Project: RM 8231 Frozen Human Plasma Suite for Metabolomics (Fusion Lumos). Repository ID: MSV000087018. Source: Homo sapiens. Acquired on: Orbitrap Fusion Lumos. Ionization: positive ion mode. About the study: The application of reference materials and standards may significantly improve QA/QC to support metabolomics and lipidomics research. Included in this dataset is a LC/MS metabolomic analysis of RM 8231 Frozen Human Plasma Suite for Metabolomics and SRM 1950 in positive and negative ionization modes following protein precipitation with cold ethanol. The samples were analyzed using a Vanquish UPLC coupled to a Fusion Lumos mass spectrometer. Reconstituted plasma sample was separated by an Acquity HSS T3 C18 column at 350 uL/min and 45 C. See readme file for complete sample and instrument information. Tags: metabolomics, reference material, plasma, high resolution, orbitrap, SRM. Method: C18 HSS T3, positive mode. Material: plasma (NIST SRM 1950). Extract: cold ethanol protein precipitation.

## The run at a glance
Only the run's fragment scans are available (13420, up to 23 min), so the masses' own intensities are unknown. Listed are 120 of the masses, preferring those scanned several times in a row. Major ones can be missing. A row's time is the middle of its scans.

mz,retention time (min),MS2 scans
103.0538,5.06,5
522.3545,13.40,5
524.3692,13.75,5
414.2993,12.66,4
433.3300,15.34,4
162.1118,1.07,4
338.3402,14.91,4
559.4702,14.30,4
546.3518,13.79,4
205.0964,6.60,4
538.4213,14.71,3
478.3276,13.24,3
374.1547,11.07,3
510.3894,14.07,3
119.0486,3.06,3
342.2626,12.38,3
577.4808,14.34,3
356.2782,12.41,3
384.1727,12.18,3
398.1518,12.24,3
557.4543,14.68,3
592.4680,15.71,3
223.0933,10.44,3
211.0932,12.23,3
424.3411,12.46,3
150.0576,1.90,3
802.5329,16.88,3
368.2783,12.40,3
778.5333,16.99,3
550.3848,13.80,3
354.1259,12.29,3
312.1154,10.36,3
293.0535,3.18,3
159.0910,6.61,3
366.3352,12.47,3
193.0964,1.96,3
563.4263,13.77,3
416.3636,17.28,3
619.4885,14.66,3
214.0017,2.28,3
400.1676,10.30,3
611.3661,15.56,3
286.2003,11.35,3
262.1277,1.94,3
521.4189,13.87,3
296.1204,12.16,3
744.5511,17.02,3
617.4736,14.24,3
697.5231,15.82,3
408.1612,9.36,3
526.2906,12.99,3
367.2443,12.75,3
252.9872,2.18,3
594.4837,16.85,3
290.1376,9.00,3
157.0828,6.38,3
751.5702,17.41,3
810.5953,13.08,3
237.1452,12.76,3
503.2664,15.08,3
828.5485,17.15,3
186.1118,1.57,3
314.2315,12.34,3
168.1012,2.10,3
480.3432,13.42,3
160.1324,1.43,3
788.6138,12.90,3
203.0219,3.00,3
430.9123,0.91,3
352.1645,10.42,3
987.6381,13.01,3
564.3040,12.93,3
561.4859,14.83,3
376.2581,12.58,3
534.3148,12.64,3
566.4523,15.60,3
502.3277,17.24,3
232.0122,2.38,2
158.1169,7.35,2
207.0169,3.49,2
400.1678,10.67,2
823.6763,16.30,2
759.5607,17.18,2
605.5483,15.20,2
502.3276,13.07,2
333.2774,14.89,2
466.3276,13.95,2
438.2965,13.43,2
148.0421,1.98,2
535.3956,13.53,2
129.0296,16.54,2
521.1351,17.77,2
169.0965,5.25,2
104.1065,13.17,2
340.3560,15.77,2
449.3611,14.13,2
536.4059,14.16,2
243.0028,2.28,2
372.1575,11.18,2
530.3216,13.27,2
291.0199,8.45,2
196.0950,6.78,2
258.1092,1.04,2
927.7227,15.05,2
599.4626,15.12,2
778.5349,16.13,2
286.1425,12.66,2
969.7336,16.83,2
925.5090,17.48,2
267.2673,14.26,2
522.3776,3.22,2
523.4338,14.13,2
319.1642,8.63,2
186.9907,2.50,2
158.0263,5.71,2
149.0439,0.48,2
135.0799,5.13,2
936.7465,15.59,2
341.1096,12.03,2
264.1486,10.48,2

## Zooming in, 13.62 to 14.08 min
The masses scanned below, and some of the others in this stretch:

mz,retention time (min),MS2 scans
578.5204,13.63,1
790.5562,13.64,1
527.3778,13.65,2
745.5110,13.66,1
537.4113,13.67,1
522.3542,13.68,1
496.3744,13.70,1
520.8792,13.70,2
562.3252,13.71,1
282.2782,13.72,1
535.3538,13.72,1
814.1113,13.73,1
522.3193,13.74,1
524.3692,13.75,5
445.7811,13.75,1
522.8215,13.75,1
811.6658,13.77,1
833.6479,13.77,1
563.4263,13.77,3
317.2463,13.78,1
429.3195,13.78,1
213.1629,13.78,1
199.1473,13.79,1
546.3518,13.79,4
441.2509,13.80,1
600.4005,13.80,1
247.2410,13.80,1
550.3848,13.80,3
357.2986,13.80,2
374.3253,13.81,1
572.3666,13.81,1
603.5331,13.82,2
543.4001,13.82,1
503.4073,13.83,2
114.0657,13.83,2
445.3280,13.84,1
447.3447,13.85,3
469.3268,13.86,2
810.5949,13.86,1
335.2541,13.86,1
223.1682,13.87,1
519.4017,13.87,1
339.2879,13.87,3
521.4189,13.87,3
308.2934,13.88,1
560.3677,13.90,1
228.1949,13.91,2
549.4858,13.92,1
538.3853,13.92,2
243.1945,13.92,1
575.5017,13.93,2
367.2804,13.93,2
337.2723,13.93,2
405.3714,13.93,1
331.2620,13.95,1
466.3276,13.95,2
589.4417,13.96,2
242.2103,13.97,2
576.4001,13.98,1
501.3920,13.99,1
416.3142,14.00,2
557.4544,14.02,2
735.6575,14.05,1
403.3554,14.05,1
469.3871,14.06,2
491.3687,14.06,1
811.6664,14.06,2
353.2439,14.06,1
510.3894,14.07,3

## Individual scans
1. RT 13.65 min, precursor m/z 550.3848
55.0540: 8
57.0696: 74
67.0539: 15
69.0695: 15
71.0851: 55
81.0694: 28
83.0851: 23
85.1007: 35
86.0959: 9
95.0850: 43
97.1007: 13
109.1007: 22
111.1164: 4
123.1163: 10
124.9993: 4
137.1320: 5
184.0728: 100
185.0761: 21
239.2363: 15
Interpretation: [M+H]+ of LPC 20:1, C28H56NO7P (rule-based lipid annotation).
Peak formulas, by exact mass: 184.0728 C5H15NO4P+; 137.1320 C10H17+; 124.9993 C2H6O4P+; 123.1163 C9H15+; 111.1164 C8H15+; 109.1007 C8H13+; 97.1007 C7H13+; 95.0850 C7H11+; 86.0959 C5H12N+; 85.1007 C6H13+; 83.0851 C6H11+; 81.0694 C6H9+; 71.0851 C5H11+; 69.0695 C5H9+; 67.0539 C5H7+; 57.0696 C4H9+; 55.0540 C4H7+

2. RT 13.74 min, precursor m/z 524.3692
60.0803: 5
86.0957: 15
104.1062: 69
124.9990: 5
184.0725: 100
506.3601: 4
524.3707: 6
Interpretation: Fragments are those of a lysophosphatidylcholine. Mass fits LPC 18:0, C26H54NO7P, as [M+H]+.
Peak formulas, by exact mass: 524.3707 precursor; 184.0725 C5H15NO4P+; 124.9990 C2H6O4P+; 104.1062 C5H14NO+; 86.0957 C5H12N+; 60.0803 C3H10N+

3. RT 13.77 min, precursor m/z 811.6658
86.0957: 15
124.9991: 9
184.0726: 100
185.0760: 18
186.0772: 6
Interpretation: Level 3: SM 42:3;O2 | C47H91N2O6P | [M+H]+.
Peak formulas, by exact mass: 184.0726 C5H15NO4P+; 124.9991 C2H6O4P+; 86.0957 C5H12N+

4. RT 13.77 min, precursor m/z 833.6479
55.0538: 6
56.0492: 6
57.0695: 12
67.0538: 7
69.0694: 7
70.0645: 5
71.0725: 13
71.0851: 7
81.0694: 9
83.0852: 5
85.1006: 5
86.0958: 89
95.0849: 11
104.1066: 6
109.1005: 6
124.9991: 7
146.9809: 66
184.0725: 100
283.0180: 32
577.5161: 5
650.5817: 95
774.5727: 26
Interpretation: Comes out with scan 3, and together they fit one molecule, C47H91N2O6P, as [M+H]+ there and [M+Na]+ here. That would make the ion C47H91N2NaO6P+.
Peak formulas, by exact mass: 774.5727 C44H82NNaO6P+ (C3H9N lost); 146.9809 C2H5NaO4P+; 109.1005 C8H13+; 104.1066 C5H14NO+; 95.0849 C7H11+; 86.0958 C5H12N+; 85.1006 C6H13+; 83.0852 C6H11+; 81.0694 C6H9+; 71.0851 C5H11+; 70.0645 C4H8N+; 69.0694 C5H9+; 67.0538 C5H7+; 57.0695 C4H9+; 56.0492 C3H6N+; 55.0538 C4H7+

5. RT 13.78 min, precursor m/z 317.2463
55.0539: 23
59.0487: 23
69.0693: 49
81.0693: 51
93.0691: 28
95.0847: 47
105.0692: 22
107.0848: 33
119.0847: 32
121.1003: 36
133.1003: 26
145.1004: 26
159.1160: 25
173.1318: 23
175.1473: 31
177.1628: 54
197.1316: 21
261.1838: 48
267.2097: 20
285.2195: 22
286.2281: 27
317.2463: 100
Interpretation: Ion formula C21H33O2+; adduct and structure open. (p = 1.00).
Peak formulas, by exact mass: 317.2463 precursor; 286.2281 C20H30O+•; 285.2195 C20H29O+ (CH4O lost); 267.2097 C20H27+; 261.1838 C17H25O2+ (C4H8 lost); 177.1628 C13H21+ (C8H12O2 lost); 175.1473 C13H19+ (C8H14O2 lost); 173.1318 C13H17+ (C8H16O2 lost); 159.1160 C12H15+ (C9H18O2 lost); 145.1004 C11H13+ (C10H20O2 lost); 133.1003 C10H13+ (C11H20O2 lost); 121.1003 C9H13+ (C12H20O2 lost); 119.0847 C9H11+ (C12H22O2 lost); 107.0848 C8H11+; 105.0692 C8H9+; 95.0847 C7H11+; 93.0691 C7H9+; 81.0693 C6H9+; 69.0693 C5H9+; 59.0487 C3H7O+; 55.0539 C4H7+

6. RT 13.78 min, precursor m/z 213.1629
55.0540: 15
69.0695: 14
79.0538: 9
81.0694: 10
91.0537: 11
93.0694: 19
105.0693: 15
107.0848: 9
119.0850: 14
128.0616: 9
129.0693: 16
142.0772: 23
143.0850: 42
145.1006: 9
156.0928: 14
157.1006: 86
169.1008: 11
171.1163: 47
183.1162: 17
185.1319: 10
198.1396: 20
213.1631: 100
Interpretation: Ion formula C16H21+; adduct and structure open. (p = 1.00).
Peak formulas, by exact mass: 213.1631 precursor; 198.1396 C15H18+•; 185.1319 C14H17+ (C2H4 lost); 183.1162 C14H15+ (C2H6 lost); 171.1163 C13H15+ (C3H6 lost); 169.1008 C13H13+ (C3H8 lost); 157.1006 C12H13+ (C4H8 lost); 156.0928 C12H12+•; 145.1006 C11H13+ (C5H8 lost); 143.0850 C11H11+ (C5H10 lost); 142.0772 C11H10+•; 129.0693 C10H9+ (C6H12 lost); 128.0616 C10H8+•; 119.0850 C9H11+ (C7H10 lost); 107.0848 C8H11+ (C8H10 lost); 105.0693 C8H9+ (C8H12 lost); 93.0694 C7H9+ (C9H12 lost); 91.0537 C7H7+ (C9H14 lost); 81.0694 C6H9+ (C10H12 lost); 79.0538 C6H7+ (C10H14 lost); 69.0695 C5H9+ (C11H12 lost); 55.0540 C4H7+ (C12H14 lost)

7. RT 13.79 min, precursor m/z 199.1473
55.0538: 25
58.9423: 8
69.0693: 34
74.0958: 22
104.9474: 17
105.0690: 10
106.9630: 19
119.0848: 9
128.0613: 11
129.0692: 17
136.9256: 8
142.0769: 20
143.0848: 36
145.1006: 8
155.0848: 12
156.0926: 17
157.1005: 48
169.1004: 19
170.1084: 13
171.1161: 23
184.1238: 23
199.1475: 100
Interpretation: Ion formula C15H19+; adduct and structure open. (p = 1.00).
Peak formulas, by exact mass: 199.1475 precursor; 184.1238 C14H16+•; 171.1161 C13H15+ (C2H4 lost); 170.1084 C13H14+•; 169.1004 C13H13+ (C2H6 lost); 157.1005 C12H13+ (C3H6 lost); 156.0926 C12H12+•; 155.0848 C12H11+ (C3H8 lost); 145.1006 C11H13+ (C4H6 lost); 143.0848 C11H11+ (C4H8 lost); 142.0769 C11H10+•; 129.0692 C10H9+ (C5H10 lost); 128.0613 C10H8+•; 119.0848 C9H11+ (C6H8 lost); 105.0690 C8H9+ (C7H10 lost); 69.0693 C5H9+ (C10H10 lost); 55.0538 C4H7+ (C11H12 lost)

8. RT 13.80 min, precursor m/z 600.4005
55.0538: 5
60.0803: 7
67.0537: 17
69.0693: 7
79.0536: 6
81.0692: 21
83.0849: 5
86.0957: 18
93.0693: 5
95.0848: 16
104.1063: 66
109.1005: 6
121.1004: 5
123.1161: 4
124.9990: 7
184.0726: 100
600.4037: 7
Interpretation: LPC 24:4, C32H58NO7P, [M+H]+; lysophosphatidylcholine by its class-specific fragments.
Peak formulas, by exact mass: 600.4037 precursor; 184.0726 C5H15NO4P+; 124.9990 C2H6O4P+; 123.1161 C9H15+; 121.1004 C9H13+; 109.1005 C8H13+; 104.1063 C5H14NO+; 95.0848 C7H11+; 93.0693 C7H9+; 86.0957 C5H12N+; 83.0849 C6H11+; 81.0692 C6H9+; 79.0536 C6H7+; 69.0693 C5H9+; 67.0537 C5H7+; 60.0803 C3H10N+; 55.0538 C4H7+

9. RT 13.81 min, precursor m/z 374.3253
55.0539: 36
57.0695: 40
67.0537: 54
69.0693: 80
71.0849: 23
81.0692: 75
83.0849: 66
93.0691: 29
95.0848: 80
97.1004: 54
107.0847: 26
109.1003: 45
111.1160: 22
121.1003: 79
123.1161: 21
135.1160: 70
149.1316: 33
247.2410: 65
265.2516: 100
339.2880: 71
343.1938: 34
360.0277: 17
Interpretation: C21H40O4, [M+NH4]+: MG 18:1 or an isomer (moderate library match). Compound class: monoacylglycerol.
Peak formulas, by exact mass: 339.2880 C21H39O3+ (H2O + NH3 lost); 265.2516 C18H33O+; 247.2410 C18H31+; 149.1316 C11H17+; 135.1160 C10H15+; 123.1161 C9H15+; 121.1003 C9H13+; 111.1160 C8H15+; 109.1003 C8H13+; 107.0847 C8H11+; 97.1004 C7H13+; 95.0848 C7H11+; 93.0691 C7H9+; 83.0849 C6H11+; 81.0692 C6H9+; 71.0849 C5H11+

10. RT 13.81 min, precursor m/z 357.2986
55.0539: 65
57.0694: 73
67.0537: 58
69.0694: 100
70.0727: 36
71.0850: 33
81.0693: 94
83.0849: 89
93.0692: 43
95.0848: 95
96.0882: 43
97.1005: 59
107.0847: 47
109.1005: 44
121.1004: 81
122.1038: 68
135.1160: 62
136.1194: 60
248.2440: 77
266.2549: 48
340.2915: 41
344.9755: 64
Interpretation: Tentative: MG 18:1 (C21H40O4, [M+H]+). Class: monoacylglycerol.
Peak formulas, by exact mass: 135.1160 C10H15+; 121.1004 C9H13+; 109.1005 C8H13+; 107.0847 C8H11+; 97.1005 C7H13+; 95.0848 C7H11+; 93.0692 C7H9+; 83.0849 C6H11+; 81.0693 C6H9+; 71.0850 C5H11+; 69.0694 C5H9+; 67.0537 C5H7+; 57.0694 C4H9+; 55.0539 C4H7+

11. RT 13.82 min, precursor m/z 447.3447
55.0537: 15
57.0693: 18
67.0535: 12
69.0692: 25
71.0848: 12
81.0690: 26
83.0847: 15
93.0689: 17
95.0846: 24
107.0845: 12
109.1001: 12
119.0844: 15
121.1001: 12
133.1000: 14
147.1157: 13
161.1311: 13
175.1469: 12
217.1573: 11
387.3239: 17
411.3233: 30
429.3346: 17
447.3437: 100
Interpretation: Ion formula C28H47O4+; adduct and structure open. (p = 0.97).
Peak formulas, by exact mass: 447.3437 precursor; 429.3346 C28H45O3+ (H2O lost); 411.3233 C28H43O2+ (2 H2O lost); 387.3239 C26H43O2+ (C2H4O2 lost); 217.1573 C15H21O+; 175.1469 C13H19+; 161.1311 C12H17+; 147.1157 C11H15+; 133.1000 C10H13+; 121.1001 C9H13+; 119.0844 C9H11+; 109.1001 C8H13+; 107.0845 C8H11+; 95.0846 C7H11+; 93.0689 C7H9+; 83.0847 C6H11+; 81.0690 C6H9+; 71.0848 C5H11+; 69.0692 C5H9+; 67.0535 C5H7+; 57.0693 C4H9+; 55.0537 C4H7+

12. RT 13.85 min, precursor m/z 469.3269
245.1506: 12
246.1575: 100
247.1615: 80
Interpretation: Ion formula C28H46NaO4+; adduct and structure open. This ion alone may not settle the call. (p = 0.95)

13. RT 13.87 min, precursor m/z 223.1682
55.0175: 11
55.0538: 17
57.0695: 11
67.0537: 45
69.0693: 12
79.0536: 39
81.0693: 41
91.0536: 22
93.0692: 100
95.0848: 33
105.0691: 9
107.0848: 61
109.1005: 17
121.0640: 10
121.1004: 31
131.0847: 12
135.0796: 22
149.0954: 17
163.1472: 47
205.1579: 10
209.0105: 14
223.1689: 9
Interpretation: Ion formula C14H23O2+; adduct and structure open. (p = 1.00).
Peak formulas, by exact mass: 223.1689 precursor; 205.1579 C14H21O+ (H2O lost); 163.1472 C12H19+ (C2H4O2 lost); 149.0954 C10H13O+ (C4H10O lost); 135.0796 C9H11O+ (C5H12O lost); 121.1004 C9H13+ (C5H10O2 lost); 121.0640 C8H9O+ (C6H14O lost); 109.1005 C8H13+ (C6H10O2 lost); 107.0848 C8H11+ (C6H12O2 lost); 105.0691 C8H9+ (C6H14O2 lost); 95.0848 C7H11+ (C7H12O2 lost); 93.0692 C7H9+ (C7H14O2 lost); 91.0536 C7H7+ (C7H16O2 lost); 81.0693 C6H9+ (C8H14O2 lost); 79.0536 C6H7+ (C8H16O2 lost); 69.0693 C5H9+ (C9H14O2 lost); 67.0537 C5H7+ (C9H16O2 lost); 57.0695 C4H9+ (C10H14O2 lost); 55.0538 C4H7+ (C10H16O2 lost); 55.0175 C3H3O+ (C11H20O lost)

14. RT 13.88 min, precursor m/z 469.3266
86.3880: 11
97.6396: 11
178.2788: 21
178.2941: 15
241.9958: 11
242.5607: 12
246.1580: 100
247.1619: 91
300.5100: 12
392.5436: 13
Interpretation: Ion formula C28H46NaO4+; adduct and structure open. This ion alone may not settle the call. Much of the strong signal is not assigned to this ion.

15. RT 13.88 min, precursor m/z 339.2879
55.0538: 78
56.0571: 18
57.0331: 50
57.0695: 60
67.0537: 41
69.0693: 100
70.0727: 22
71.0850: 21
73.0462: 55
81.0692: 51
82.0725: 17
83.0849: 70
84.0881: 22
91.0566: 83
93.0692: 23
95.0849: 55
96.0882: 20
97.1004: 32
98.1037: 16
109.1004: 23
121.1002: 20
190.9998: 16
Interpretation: Likely formula C21H40O4 ([M+H-H2O]+, ion C21H39O3+). (p = 0.95). Likely class: Glycerolipids.
Peak formulas, by exact mass: 121.1002 C9H13+; 109.1004 C8H13+; 97.1004 C7H13+; 95.0849 C7H11+; 93.0692 C7H9+; 83.0849 C6H11+; 81.0692 C6H9+; 71.0850 C5H11+; 69.0693 C5H9+; 67.0537 C5H7+; 57.0695 C4H9+; 57.0331 C3H5O+; 55.0538 C4H7+

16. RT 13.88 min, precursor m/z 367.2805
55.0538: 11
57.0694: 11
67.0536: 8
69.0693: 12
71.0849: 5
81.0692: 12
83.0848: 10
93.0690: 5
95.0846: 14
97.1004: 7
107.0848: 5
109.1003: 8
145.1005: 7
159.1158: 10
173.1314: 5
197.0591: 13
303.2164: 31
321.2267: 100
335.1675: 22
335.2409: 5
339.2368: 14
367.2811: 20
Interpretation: Best ion formula, uncertain: C20H40NaO4+. This ion alone may not settle the call. Much of the strong signal is not assigned to this ion.

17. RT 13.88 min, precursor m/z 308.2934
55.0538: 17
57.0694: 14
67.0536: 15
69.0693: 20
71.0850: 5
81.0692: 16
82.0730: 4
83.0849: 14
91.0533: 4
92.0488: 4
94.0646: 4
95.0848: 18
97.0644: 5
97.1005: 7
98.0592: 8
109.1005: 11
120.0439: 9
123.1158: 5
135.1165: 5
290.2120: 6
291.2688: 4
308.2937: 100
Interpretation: Ion formula C20H38NO+; adduct and structure open. (p = 0.97).
Peak formulas, by exact mass: 308.2937 precursor; 135.1165 C10H15+ (C10H23NO lost); 123.1158 C9H15+ (C11H23NO lost); 109.1005 C8H13+ (C12H25NO lost); 98.0592 C5H8NO+; 97.1005 C7H13+; 97.0644 C6H9O+; 95.0848 C7H11+; 94.0646 C6H8N+; 92.0488 C6H6N+; 91.0533 C7H7+; 83.0849 C6H11+; 81.0692 C6H9+; 71.0850 C5H11+; 69.0693 C5H9+; 67.0536 C5H7+; 57.0694 C4H9+; 55.0538 C4H7+

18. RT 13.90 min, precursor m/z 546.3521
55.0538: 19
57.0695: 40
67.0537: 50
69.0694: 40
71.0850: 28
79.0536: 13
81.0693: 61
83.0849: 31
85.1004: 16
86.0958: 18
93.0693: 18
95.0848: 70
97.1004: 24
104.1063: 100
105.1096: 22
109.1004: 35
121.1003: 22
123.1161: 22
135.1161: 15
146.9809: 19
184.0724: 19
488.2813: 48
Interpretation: Comes out with scan 2, and the two masses fit one molecule, C26H54NO7P, as [M+H]+ there and [M+Na]+ here. So this ion is probably C26H54NNaO7P+.
Peak formulas, by exact mass: 146.9809 C2H5NaO4P+; 135.1161 C10H15+; 123.1161 C9H15+; 121.1003 C9H13+; 109.1004 C8H13+; 104.1063 C5H14NO+; 97.1004 C7H13+; 95.0848 C7H11+; 93.0693 C7H9+; 86.0958 C5H12N+; 85.1004 C6H13+; 83.0849 C6H11+; 81.0693 C6H9+; 79.0536 C6H7+; 71.0850 C5H11+; 69.0694 C5H9+; 67.0537 C5H7+; 57.0695 C4H9+; 55.0538 C4H7+

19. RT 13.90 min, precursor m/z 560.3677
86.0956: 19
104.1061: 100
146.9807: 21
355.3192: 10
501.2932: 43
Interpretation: A weak lead: LPC 19:0, C27H56NO7P, [M+Na]+. (p = 0.50).
Peak formulas, by exact mass: 501.2932 C24H47NaO7P+ (C3H9N lost); 355.3192 C22H43O3+; 146.9807 C2H5NaO4P+; 104.1061 C5H14NO+; 86.0956 C5H12N+

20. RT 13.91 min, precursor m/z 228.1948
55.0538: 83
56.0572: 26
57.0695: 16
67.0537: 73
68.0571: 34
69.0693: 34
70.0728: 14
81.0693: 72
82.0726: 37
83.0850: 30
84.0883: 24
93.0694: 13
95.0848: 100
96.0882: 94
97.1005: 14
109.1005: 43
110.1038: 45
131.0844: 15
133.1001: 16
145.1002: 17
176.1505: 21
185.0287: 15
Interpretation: Best ion formula, uncertain: C13H26NO2+. (p = 0.90).
Peak formulas, by exact mass: 133.1001 C10H13+; 109.1005 C8H13+ (C5H13NO2 lost); 97.1005 C7H13+ (C6H13NO2 lost); 95.0848 C7H11+ (C6H15NO2 lost); 93.0694 C7H9+; 83.0850 C6H11+ (C7H15NO2 lost); 81.0693 C6H9+ (C7H17NO2 lost); 69.0693 C5H9+ (C8H17NO2 lost); 67.0537 C5H7+ (C8H19NO2 lost); 57.0695 C4H9+ (C9H17NO2 lost); 55.0538 C4H7+ (C9H19NO2 lost)

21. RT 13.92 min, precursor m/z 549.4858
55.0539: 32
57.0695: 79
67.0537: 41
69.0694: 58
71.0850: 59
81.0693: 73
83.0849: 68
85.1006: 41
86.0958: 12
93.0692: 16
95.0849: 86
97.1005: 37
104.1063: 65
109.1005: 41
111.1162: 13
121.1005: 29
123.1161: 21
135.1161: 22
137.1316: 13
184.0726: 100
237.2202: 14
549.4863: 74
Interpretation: Fragments with one fitting formula: 137.1316 C10H17+, 135.1161 C10H15+, 123.1161 C9H15+, 121.1005 C9H13+, 111.1162 C8H15+, 109.1005 C8H13+, 104.1063 C5H14NO+, 97.1005 C7H13+, 95.0849 C7H11+, 93.0692 C7H9+, 86.0958 C5H12N+, 85.1006 C6H13+, 83.0849 C6H11+, 81.0693 C6H9+, 71.0850 C5H11+, 69.0694 C5H9+, 67.0537 C5H7+, 57.0695 C4H9+, 55.0539 C4H7+. Possible markers: 104.1063 (choline).

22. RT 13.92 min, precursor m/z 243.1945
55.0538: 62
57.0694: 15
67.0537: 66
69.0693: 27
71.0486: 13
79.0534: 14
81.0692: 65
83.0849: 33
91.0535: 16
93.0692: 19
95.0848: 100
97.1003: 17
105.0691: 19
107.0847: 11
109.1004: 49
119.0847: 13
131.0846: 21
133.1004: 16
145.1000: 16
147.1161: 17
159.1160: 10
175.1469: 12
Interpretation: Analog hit: FA 18:1;O2 | [M+H-H2O]+ | delta -54.0470 | -C4H6. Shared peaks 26, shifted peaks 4. That gives C14H27O3+. Treat the relationship as a lead only.
Peak formulas, by exact mass: 159.1160 C12H15+; 147.1161 C11H15+; 145.1000 C11H13+; 133.1004 C10H13+; 131.0846 C10H11+; 119.0847 C9H11+; 109.1004 C8H13+ (C6H14O3 lost); 107.0847 C8H11+; 105.0691 C8H9+; 97.1003 C7H13+ (C7H14O3 lost); 95.0848 C7H11+ (C7H16O3 lost); 93.0692 C7H9+; 91.0535 C7H7+; 83.0849 C6H11+ (C8H16O3 lost); 81.0692 C6H9+ (C8H18O3 lost); 79.0534 C6H7+; 71.0486 C4H7O+ (C10H20O2 lost); 69.0693 C5H9+ (C9H18O3 lost); 67.0537 C5H7+ (C9H20O3 lost); 57.0694 C4H9+ (C10H18O3 lost); 55.0538 C4H7+ (C10H20O3 lost)

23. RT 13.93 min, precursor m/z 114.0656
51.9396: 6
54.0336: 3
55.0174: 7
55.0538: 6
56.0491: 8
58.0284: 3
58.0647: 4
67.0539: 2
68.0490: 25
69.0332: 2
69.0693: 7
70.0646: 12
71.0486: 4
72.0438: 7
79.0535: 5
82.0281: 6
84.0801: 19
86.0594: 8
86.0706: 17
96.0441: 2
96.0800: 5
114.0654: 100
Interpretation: Likely formula C4H7N3O ([M+H]+, ion C4H8N3O+).

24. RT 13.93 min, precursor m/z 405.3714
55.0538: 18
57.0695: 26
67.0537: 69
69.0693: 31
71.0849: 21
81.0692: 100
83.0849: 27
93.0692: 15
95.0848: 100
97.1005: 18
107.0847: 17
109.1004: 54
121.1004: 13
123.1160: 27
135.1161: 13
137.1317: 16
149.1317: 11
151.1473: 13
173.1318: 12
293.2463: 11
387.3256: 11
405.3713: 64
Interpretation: Ion formula C27H49O2+; adduct and structure open. (p = 0.92). Likely class: Fatty Acyls.
Peak formulas, by exact mass: 405.3713 precursor; 293.2463 C19H33O2+ (C8H16 lost); 173.1318 C13H17+; 151.1473 C11H19+; 149.1317 C11H17+; 137.1317 C10H17+; 135.1161 C10H15+; 123.1160 C9H15+; 121.1004 C9H13+; 109.1004 C8H13+; 107.0847 C8H11+; 97.1005 C7H13+; 95.0848 C7H11+; 93.0692 C7H9+; 83.0849 C6H11+; 81.0692 C6H9+; 71.0849 C5H11+; 69.0693 C5H9+; 67.0537 C5H7+; 57.0695 C4H9+; 55.0538 C4H7+

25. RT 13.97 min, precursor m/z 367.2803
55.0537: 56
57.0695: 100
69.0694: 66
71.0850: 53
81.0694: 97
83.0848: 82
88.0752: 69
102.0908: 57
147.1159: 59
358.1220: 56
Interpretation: Best ion formula, uncertain: C20H40NaO4+. This ion alone may not settle the call. (p = 0.69).
Peak formulas, by exact mass: 147.1159 C11H15+; 83.0848 C6H11+; 81.0694 C6H9+; 71.0850 C5H11+; 69.0694 C5H9+; 57.0695 C4H9+; 55.0537 C4H7+

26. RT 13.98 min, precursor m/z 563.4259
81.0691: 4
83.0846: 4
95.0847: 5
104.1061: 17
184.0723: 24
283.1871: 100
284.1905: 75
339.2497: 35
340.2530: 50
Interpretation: Best ion formula, uncertain: C32H60NaO6+. This ion alone may not settle the call. (p = 0.60).
Peak formulas, by exact mass: 339.2497 C20H35O4+; 283.1871 C14H28NaO4+; 95.0847 C7H11+; 83.0846 C6H11+; 81.0691 C6H9+

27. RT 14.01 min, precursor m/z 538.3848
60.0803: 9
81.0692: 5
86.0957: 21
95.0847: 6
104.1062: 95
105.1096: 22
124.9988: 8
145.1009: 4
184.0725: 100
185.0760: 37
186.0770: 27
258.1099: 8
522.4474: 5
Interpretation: Comes out with scan 19, and the two masses fit one molecule, C27H56NO7P, as [M+Na]+ there and [M+H]+ here. Level 3: LPC 19:0 | C27H56NO7P | [M+H]+. Branching and the place of the chain on the backbone are not determined.
Peak formulas, by exact mass: 184.0725 C5H15NO4P+; 145.1009 C11H13+; 124.9988 C2H6O4P+; 104.1062 C5H14NO+; 95.0847 C7H11+; 86.0957 C5H12N+; 81.0692 C6H9+; 60.0803 C3H10N+

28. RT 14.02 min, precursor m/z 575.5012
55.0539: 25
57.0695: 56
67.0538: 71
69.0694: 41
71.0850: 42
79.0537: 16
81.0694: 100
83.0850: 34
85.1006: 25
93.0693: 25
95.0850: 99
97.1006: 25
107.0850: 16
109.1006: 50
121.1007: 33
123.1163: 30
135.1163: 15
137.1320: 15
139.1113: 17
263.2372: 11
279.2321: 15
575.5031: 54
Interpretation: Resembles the [M+H-H2O]+ spectrum of DG 34:1 (m/z 577.5190); the precursor differs by -H2. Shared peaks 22, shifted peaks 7. Ion formula C37H67O4+. The formula is firmer than the structure.
Peak formulas, by exact mass: 575.5031 precursor; 137.1320 C10H17+; 135.1163 C10H15+; 123.1163 C9H15+; 121.1007 C9H13+; 109.1006 C8H13+; 107.0850 C8H11+; 97.1006 C7H13+; 95.0850 C7H11+; 93.0693 C7H9+; 85.1006 C6H13+; 83.0850 C6H11+; 81.0694 C6H9+; 79.0537 C6H7+; 71.0850 C5H11+; 69.0694 C5H9+; 67.0538 C5H7+; 57.0695 C4H9+; 55.0539 C4H7+

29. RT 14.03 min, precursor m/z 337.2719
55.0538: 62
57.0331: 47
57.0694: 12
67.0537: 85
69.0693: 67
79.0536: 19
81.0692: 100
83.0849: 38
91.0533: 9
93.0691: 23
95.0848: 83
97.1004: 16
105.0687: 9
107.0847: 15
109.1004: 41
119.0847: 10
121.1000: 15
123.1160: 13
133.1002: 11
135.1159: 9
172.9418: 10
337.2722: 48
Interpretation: Probably MG 18:2, C21H38O4, as [M+H-H2O]+. (p = 0.70).
Peak formulas, by exact mass: 337.2722 precursor; 135.1159 C10H15+; 133.1002 C10H13+; 123.1160 C9H15+; 121.1000 C9H13+; 119.0847 C9H11+; 109.1004 C8H13+; 107.0847 C8H11+; 105.0687 C8H9+; 97.1004 C7H13+; 95.0848 C7H11+; 93.0691 C7H9+; 91.0533 C7H7+; 83.0849 C6H11+; 81.0692 C6H9+; 79.0536 C6H7+; 69.0693 C5H9+; 67.0537 C5H7+; 57.0694 C4H9+; 57.0331 C3H5O+; 55.0538 C4H7+

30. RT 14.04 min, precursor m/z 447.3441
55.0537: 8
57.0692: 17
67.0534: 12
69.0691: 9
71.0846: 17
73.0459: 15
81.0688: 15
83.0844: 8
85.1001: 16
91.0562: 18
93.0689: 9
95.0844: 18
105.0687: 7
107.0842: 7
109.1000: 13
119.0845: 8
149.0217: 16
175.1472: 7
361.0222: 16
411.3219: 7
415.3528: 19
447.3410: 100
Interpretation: Precursor loses 2 H2O to 411.3219. Fragments with one fitting formula: 119.0845 C9H11+, 109.1000 C8H13+, 107.0842 C8H11+, 105.0687 C8H9+, 95.0844 C7H11+, 93.0689 C7H9+, 85.1001 C6H13+, 83.0844 C6H11+, 81.0688 C6H9+, 71.0846 C5H11+, 69.0691 C5H9+, 67.0534 C5H7+, 57.0692 C4H9+, 55.0537 C4H7+.

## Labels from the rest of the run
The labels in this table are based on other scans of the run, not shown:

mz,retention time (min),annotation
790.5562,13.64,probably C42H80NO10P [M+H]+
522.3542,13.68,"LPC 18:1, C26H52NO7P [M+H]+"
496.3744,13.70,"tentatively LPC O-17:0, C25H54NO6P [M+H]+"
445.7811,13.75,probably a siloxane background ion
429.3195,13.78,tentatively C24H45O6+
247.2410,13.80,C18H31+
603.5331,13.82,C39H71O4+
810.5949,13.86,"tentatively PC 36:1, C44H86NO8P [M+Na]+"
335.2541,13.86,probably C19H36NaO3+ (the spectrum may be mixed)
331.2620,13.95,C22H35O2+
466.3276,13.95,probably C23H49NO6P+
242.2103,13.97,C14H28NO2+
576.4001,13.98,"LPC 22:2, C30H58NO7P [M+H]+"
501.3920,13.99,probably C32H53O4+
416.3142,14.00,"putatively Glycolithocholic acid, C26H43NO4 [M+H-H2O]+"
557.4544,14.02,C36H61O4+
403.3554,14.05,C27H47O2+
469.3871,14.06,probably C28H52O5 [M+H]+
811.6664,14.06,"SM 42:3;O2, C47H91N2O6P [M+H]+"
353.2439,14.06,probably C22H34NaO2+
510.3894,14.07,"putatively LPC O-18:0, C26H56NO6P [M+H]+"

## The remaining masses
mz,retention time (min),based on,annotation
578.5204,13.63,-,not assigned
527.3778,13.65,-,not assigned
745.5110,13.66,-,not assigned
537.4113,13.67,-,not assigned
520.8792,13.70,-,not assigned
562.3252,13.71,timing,probably [M+K]+ of the molecule that gives 524.3692 (LPC 18:0)
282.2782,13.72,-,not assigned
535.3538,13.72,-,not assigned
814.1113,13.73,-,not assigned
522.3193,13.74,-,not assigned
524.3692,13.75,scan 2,"LPC 18:0, C26H54NO7P [M+H]+"
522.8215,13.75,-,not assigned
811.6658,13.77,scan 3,"SM 42:3;O2, C47H91N2O6P [M+H]+"
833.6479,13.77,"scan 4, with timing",probably [M+Na]+ of the molecule that gives 811.6658 (SM 42:3;O2)
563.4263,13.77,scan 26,tentatively C32H60NaO6+
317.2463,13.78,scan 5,C21H33O2+
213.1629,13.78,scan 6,C16H21+
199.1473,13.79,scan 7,C15H19+
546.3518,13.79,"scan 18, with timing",probably [M+Na]+ of the molecule that gives 524.3692 (LPC 18:0)
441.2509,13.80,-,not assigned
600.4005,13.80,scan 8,"LPC 24:4, C32H58NO7P [M+H]+"
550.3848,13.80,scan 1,"LPC 20:1, C28H56NO7P [M+H]+"
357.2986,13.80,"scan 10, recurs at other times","tentatively MG 18:1 or an isomer, C21H40O4 [M+H]+ (perhaps background, or a peak's tail)"
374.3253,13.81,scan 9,"tentatively MG 18:1 or an isomer, C21H40O4 [M+NH4]+"
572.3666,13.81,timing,probably [M+Na]+ of the molecule that gives 550.3848 (LPC 20:1)
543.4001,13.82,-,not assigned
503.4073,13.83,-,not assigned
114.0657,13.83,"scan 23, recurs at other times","probably C4H7N3O [M+H]+ (perhaps background, or a peak's tail)"
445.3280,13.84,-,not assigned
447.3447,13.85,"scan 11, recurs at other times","C28H47O4+ (perhaps background, or a peak's tail)"
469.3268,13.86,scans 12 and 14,probably C28H46NaO4+
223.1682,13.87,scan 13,C14H23O2+
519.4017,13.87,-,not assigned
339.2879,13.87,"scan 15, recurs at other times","probably C21H40O4 [M+H-H2O]+ (perhaps background, or a peak's tail)"
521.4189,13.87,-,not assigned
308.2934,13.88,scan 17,C20H38NO+
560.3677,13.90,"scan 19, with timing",probably [M+Na]+ of the molecule that gives 538.3853 (LPC 19:0)
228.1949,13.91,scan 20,tentatively C13H26NO2+
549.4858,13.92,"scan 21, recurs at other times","not assigned (perhaps background, or a peak's tail)"
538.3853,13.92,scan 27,"LPC 19:0, C27H56NO7P [M+H]+"
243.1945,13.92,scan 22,C14H27O3+
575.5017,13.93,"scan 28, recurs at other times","C37H67O4+ (perhaps background, or a peak's tail)"
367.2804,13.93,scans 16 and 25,tentatively C20H40NaO4+ (the spectrum may be mixed)
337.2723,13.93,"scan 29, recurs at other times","likely MG 18:2, C21H38O4 [M+H-H2O]+ (perhaps background, or a peak's tail)"
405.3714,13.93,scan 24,C27H49O2+
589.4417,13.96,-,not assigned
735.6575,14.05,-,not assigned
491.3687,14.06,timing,probably [M+Na]+ of the molecule that gives 469.3871 (C28H52O5)

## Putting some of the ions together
- At 13.75 min, 3 masses probably come from one molecule, LPC 18:0 (C26H54NO7P): 524.3692 [M+H]+, 546.3518 [M+Na]+ and 562.3252 [M+K]+.
- At 13.77 min, 2 masses probably come from one molecule, SM 42:3;O2 (C47H91N2O6P): 811.6658 [M+H]+ and 833.6479 [M+Na]+.
- At 13.80 min, 2 masses probably come from one molecule, LPC 20:1 (C28H56NO7P): 550.3848 [M+H]+ and 572.3666 [M+Na]+.
- At 13.92 min, 2 masses probably come from one molecule, LPC 19:0 (C27H56NO7P): 538.3853 [M+H]+ and 560.3677 [M+Na]+.
- At 14.06 min, 2 masses probably come from one molecule, C28H52O5: 469.3871 [M+H]+ and 491.3687 [M+Na]+.